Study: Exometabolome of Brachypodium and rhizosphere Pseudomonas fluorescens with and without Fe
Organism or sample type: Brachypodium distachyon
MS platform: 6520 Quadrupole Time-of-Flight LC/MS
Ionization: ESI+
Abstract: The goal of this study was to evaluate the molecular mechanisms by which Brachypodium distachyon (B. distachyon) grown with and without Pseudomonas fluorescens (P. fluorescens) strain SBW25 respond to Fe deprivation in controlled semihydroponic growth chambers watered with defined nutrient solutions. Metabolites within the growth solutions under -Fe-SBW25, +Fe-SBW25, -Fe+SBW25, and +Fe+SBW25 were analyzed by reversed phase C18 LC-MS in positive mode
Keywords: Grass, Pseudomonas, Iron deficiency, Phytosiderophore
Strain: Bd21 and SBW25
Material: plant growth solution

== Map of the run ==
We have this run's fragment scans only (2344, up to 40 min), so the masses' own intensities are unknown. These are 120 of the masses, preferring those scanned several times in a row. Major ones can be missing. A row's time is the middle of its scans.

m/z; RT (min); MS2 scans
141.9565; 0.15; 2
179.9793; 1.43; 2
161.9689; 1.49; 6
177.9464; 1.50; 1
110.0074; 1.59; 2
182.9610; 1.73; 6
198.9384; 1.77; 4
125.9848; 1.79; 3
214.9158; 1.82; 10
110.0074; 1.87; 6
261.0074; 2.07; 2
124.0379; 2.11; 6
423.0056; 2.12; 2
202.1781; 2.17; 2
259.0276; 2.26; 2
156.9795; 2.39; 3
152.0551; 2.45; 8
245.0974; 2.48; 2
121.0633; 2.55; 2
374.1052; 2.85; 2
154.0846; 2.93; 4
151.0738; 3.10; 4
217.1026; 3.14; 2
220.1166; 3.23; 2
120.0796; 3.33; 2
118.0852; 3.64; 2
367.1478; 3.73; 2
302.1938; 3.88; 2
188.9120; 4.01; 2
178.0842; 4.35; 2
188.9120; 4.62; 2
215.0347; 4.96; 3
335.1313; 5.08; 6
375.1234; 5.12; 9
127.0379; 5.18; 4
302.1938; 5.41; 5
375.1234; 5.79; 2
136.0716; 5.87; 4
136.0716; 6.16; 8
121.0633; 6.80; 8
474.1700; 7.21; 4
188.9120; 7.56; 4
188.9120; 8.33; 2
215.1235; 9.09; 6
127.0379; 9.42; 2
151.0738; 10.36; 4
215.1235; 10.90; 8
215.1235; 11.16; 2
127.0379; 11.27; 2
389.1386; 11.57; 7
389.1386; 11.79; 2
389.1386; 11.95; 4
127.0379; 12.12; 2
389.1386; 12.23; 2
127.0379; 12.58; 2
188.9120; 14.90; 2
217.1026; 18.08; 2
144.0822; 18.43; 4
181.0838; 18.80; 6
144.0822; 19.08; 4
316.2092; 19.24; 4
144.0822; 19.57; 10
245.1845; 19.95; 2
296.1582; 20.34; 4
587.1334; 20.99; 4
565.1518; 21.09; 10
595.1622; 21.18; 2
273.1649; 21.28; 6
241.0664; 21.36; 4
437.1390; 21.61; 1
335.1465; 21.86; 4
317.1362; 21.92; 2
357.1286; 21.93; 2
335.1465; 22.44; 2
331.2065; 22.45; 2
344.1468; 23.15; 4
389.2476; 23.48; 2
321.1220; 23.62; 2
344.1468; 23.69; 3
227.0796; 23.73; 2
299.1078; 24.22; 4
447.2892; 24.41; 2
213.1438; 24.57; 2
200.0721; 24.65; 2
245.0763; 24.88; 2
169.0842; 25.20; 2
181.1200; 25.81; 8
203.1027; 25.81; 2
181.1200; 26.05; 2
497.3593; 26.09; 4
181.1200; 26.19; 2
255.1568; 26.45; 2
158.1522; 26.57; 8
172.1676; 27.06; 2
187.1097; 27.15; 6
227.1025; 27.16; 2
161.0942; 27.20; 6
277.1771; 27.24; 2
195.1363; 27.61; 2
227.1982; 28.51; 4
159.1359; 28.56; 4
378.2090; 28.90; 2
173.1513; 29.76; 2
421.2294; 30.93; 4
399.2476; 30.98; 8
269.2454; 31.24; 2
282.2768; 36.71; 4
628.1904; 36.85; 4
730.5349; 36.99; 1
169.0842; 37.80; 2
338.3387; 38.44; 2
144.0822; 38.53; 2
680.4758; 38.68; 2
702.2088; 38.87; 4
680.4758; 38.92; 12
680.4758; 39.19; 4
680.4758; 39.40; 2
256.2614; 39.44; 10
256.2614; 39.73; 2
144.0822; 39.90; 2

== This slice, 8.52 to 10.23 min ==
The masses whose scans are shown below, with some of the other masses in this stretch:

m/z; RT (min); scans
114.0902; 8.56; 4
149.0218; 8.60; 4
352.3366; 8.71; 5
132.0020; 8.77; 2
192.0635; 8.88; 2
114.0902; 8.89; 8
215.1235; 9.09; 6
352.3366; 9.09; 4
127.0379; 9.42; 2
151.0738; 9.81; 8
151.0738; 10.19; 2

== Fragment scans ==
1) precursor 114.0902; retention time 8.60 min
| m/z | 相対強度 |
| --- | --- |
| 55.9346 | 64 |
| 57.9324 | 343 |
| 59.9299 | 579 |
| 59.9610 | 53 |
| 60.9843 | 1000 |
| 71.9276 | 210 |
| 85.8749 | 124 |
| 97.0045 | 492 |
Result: Ion formula probably C6H12NO+. Some main peaks are unassigned, so the spectrum may be mixed.

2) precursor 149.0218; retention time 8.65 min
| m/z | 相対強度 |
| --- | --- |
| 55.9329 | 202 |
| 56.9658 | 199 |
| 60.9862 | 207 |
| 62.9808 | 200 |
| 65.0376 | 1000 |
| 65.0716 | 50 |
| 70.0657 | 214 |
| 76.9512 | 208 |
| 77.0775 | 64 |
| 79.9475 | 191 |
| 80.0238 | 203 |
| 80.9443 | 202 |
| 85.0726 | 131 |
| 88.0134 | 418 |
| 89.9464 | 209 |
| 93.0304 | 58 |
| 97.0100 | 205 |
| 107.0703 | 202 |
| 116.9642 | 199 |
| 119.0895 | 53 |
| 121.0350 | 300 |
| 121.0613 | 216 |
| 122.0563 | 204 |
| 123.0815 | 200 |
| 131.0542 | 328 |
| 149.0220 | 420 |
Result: Fragments with one fitting formula: 65.0376 C5H5+.

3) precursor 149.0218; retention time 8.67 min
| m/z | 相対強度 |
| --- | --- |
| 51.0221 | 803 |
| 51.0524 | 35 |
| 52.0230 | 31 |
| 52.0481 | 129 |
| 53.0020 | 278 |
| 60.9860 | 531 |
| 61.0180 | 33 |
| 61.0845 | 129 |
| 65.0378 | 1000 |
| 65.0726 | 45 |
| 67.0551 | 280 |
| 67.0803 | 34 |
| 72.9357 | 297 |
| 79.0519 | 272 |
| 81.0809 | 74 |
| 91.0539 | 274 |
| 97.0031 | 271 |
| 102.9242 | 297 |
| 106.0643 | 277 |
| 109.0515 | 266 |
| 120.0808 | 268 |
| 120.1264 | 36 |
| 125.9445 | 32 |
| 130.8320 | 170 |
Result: Fragments with one fitting formula: 65.0378 C5H5+, 51.0221 C4H3+.

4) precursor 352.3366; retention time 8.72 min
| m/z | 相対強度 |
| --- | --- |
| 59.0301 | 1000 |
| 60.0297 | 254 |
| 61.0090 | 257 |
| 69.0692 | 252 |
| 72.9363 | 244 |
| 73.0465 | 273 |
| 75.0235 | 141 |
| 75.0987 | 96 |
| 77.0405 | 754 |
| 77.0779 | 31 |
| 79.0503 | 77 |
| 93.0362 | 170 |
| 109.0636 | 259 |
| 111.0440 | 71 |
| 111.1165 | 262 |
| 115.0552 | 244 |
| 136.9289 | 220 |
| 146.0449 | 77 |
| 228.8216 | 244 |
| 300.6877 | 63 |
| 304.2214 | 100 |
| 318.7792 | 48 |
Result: Fragments with one fitting formula: 111.1165 C8H15+, 111.0440 C6H7O2+, 69.0692 C5H9+.

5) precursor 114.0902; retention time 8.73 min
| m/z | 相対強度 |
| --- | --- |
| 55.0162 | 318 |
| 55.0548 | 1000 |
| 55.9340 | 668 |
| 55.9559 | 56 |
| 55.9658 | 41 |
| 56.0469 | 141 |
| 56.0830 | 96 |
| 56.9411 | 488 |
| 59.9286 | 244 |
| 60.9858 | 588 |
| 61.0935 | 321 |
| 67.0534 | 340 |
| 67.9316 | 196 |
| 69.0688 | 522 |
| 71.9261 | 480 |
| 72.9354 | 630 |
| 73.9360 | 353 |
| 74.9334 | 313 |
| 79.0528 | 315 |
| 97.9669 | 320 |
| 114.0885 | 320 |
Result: Composition C6H12NO+; not identified further. A better scan would help confirm this. Some main peaks are unassigned, so the spectrum may be mixed.

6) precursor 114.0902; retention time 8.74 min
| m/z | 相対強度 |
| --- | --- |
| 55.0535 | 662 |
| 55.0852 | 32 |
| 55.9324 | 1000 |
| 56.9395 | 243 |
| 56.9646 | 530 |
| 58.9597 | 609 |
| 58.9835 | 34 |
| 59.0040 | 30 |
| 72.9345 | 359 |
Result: Composition C6H12NO+; not identified further. A better scan would help confirm this. Some main peaks are unassigned, so the spectrum may be mixed.

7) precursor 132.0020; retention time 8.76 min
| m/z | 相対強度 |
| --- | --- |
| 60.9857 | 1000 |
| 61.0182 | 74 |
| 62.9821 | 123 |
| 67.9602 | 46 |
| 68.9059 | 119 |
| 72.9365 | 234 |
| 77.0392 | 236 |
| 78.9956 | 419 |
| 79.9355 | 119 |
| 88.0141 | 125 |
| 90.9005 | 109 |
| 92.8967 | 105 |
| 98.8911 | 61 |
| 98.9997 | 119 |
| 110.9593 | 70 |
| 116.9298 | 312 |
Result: Likely inorganic or metal-containing ion.

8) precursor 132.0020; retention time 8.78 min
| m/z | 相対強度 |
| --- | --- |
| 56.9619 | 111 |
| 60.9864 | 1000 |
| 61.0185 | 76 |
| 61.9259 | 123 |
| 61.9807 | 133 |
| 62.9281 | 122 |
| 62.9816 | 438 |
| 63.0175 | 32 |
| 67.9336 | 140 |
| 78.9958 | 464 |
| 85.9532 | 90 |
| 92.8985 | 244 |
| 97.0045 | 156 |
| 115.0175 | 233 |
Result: Likely inorganic or metal-containing ion.

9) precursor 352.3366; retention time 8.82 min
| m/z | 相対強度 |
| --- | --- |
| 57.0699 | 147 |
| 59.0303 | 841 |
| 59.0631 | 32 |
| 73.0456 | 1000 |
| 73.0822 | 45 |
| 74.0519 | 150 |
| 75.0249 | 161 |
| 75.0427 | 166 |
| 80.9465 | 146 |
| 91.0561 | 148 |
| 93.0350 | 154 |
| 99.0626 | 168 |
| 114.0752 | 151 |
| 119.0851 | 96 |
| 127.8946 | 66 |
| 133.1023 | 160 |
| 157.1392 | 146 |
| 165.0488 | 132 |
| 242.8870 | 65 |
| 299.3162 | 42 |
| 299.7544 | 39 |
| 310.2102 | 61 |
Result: Fragments with one fitting formula: 119.0851 C9H11+, 75.0427 C3H7O2+, 57.0699 C4H9+.

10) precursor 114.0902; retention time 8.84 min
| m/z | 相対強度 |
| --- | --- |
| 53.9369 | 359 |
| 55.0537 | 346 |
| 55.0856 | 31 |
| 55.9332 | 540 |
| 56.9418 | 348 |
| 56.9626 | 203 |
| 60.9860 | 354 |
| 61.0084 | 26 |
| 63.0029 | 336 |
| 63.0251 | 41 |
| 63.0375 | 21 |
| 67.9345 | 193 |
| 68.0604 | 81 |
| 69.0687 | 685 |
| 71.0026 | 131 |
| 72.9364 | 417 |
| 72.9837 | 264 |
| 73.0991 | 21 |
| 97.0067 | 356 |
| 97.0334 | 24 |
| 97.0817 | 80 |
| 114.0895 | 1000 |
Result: Composition C6H12NO+; not identified further. A better scan would help confirm this. Some main peaks are unassigned, so the spectrum may be mixed.

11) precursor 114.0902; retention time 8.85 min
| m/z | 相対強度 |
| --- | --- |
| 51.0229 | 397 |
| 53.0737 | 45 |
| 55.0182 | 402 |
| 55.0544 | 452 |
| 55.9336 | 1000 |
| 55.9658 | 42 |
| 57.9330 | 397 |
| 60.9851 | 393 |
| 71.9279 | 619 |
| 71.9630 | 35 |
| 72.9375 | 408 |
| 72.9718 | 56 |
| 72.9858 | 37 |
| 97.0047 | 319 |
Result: Composition C6H12NO+; not identified further. A better scan would help confirm this. Some main peaks are unassigned, so the spectrum may be mixed.

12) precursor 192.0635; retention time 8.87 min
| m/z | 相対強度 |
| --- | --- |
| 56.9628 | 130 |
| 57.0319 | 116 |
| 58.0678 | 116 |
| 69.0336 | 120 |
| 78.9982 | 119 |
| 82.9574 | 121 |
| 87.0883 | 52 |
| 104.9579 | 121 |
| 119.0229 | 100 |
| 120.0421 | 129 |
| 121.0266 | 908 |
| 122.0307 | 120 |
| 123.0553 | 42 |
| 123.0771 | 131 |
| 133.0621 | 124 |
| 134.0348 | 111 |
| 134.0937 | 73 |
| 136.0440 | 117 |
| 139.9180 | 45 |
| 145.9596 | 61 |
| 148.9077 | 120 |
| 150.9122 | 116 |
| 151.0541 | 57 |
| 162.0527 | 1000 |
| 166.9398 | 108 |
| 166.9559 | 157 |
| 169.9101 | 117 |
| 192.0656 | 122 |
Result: Ion formula probably C10H10NO3+.
Peak formulas, by exact mass: 192.0656: C10H10NO3+ (precursor); 162.0527: C9H8NO2+ (CH2O lost); 134.0348: C8H6O2+•; 121.0266: C7H5O2+ (C3H5NO lost); 69.0336: C4H5O+

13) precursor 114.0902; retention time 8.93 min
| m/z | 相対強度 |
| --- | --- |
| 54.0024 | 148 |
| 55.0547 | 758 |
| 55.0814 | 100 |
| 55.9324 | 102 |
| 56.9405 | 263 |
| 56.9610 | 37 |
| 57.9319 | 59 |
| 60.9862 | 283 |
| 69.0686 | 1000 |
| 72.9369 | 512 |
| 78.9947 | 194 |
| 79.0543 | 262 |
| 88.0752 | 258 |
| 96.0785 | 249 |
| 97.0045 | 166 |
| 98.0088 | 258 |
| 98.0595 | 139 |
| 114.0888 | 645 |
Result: Losses from the precursor: H2O + NH3 to 79.0543, CH3NO to 69.0686. Fragments with one fitting formula: 88.0752 C4H10NO+, 69.0686 C5H9+, 55.0547 C4H7+.

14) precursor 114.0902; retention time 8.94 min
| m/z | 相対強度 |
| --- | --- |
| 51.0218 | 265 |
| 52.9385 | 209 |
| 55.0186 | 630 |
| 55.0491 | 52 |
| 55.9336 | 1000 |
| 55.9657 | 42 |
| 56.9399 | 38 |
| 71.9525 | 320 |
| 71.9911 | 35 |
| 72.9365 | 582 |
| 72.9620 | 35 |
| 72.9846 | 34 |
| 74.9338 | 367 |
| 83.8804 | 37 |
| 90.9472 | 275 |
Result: Ion formula probably C6H12NO+. Some main peaks are unassigned, so the spectrum may be mixed.

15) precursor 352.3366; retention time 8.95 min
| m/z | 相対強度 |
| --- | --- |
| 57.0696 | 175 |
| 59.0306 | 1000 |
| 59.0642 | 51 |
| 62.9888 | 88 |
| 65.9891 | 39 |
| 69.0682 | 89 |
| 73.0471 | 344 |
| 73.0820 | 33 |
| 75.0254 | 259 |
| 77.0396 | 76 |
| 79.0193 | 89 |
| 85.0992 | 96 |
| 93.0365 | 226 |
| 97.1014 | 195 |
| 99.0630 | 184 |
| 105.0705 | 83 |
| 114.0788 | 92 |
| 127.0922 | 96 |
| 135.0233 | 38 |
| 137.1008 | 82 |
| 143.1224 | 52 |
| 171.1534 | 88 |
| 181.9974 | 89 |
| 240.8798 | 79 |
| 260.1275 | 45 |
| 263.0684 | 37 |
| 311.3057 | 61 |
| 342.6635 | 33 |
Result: Fragments with one fitting formula: 97.1014 C7H13+, 57.0696 C4H9+.

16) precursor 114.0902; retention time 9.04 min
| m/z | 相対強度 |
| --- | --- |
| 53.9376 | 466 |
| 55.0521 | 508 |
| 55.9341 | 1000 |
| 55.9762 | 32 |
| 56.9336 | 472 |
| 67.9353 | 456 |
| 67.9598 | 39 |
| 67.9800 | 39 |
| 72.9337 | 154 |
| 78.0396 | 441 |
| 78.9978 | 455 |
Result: Ion formula probably C6H12NO+. Some main peaks are unassigned, so the spectrum may be mixed.

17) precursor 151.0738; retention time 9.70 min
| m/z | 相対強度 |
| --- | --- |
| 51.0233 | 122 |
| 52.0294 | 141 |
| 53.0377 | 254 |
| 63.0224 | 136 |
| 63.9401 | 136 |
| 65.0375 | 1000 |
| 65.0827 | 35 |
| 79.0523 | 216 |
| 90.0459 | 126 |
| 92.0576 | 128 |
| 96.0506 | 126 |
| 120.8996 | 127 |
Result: Likely formula C9H10O2 ([M+H]+, ion C9H11O2+).
Candidates for C9H10O2 [M+H]+, with the chance of each: Acetoanisole, COc1ccc(C(C)=O)cc1 0.11; 4-ethoxybenzaldehyde, CCOc1ccc(C=O)cc1 0.06; something else 0.83
Peak formulas, by exact mass: 90.0459: C7H6+•; 65.0375: C5H5+ (C4H6O2 lost); 63.0224: C5H3+ (C4H8O2 lost); 53.0377: C4H5+ (C5H6O2 lost); 51.0233: C4H3+

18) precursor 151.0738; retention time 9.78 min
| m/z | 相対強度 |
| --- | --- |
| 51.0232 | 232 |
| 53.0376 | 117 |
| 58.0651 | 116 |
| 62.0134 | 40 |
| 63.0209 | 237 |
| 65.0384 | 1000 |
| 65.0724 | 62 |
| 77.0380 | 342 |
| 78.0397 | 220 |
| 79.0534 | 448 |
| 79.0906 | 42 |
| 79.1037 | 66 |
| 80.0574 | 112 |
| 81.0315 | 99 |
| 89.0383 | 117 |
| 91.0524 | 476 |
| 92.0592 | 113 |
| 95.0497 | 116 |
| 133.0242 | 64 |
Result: Composition C9H11O2+; not identified further.
Peak formulas, by exact mass: 91.0524: C7H7+ (C2H4O2 lost); 89.0383: C7H5+ (C2H6O2 lost); 79.0534: C6H7+ (C3H4O2 lost); 77.0380: C6H5+ (C3H6O2 lost); 65.0384: C5H5+ (C4H6O2 lost); 53.0376: C4H5+ (C5H6O2 lost); 51.0232: C4H3+

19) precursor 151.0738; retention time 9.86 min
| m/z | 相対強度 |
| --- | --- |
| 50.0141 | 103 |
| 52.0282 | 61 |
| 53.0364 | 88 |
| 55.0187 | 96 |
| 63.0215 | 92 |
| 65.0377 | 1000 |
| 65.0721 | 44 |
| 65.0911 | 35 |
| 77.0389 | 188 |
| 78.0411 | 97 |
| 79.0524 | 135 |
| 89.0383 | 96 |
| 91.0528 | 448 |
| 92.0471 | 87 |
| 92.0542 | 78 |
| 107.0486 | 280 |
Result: Composition C9H11O2+; not identified further.
Peak formulas, by exact mass: 107.0486: C7H7O+ (C2H4O lost); 91.0528: C7H7+ (C2H4O2 lost); 89.0383: C7H5+ (C2H6O2 lost); 77.0389: C6H5+ (C3H6O2 lost); 65.0377: C5H5+ (C4H6O2 lost); 63.0215: C5H3+ (C4H8O2 lost); 50.0141: C4H2+•

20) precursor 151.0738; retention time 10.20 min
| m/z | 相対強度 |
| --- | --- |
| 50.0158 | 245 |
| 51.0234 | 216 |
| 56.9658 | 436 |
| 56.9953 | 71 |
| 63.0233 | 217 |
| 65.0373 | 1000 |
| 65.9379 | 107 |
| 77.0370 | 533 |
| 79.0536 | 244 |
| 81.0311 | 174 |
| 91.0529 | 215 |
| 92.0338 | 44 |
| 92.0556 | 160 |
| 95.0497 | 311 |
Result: Composition C9H11O2+; not identified further.
Peak formulas, by exact mass: 91.0529: C7H7+ (C2H4O2 lost); 79.0536: C6H7+ (C3H4O2 lost); 77.0370: C6H5+ (C3H6O2 lost); 65.0373: C5H5+ (C4H6O2 lost); 63.0233: C5H3+ (C4H8O2 lost); 51.0234: C4H3+

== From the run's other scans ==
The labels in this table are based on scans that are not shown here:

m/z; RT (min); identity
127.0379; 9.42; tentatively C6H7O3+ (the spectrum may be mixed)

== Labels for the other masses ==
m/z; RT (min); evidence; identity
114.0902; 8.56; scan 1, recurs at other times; tentatively C6H12NO+ (the spectrum may be mixed) (perhaps background, or a peak's tail)
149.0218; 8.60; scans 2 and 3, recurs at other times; unlabelled (perhaps background, or a peak's tail)
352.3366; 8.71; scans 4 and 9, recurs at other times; unlabelled (perhaps background, or a peak's tail)
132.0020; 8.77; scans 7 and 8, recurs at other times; probably an inorganic or metal-containing ion (perhaps background, or a peak's tail)
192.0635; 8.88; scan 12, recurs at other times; tentatively C10H10NO3+ (perhaps background, or a peak's tail)
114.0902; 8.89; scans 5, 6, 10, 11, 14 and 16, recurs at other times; probably C6H12NO+ (the spectrum may be mixed) (perhaps background, or a peak's tail)
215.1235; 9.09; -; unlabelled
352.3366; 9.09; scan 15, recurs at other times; unlabelled (perhaps background, or a peak's tail)
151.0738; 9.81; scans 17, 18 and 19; probably C9H10O2 [M+H]+
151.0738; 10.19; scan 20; C9H11O2+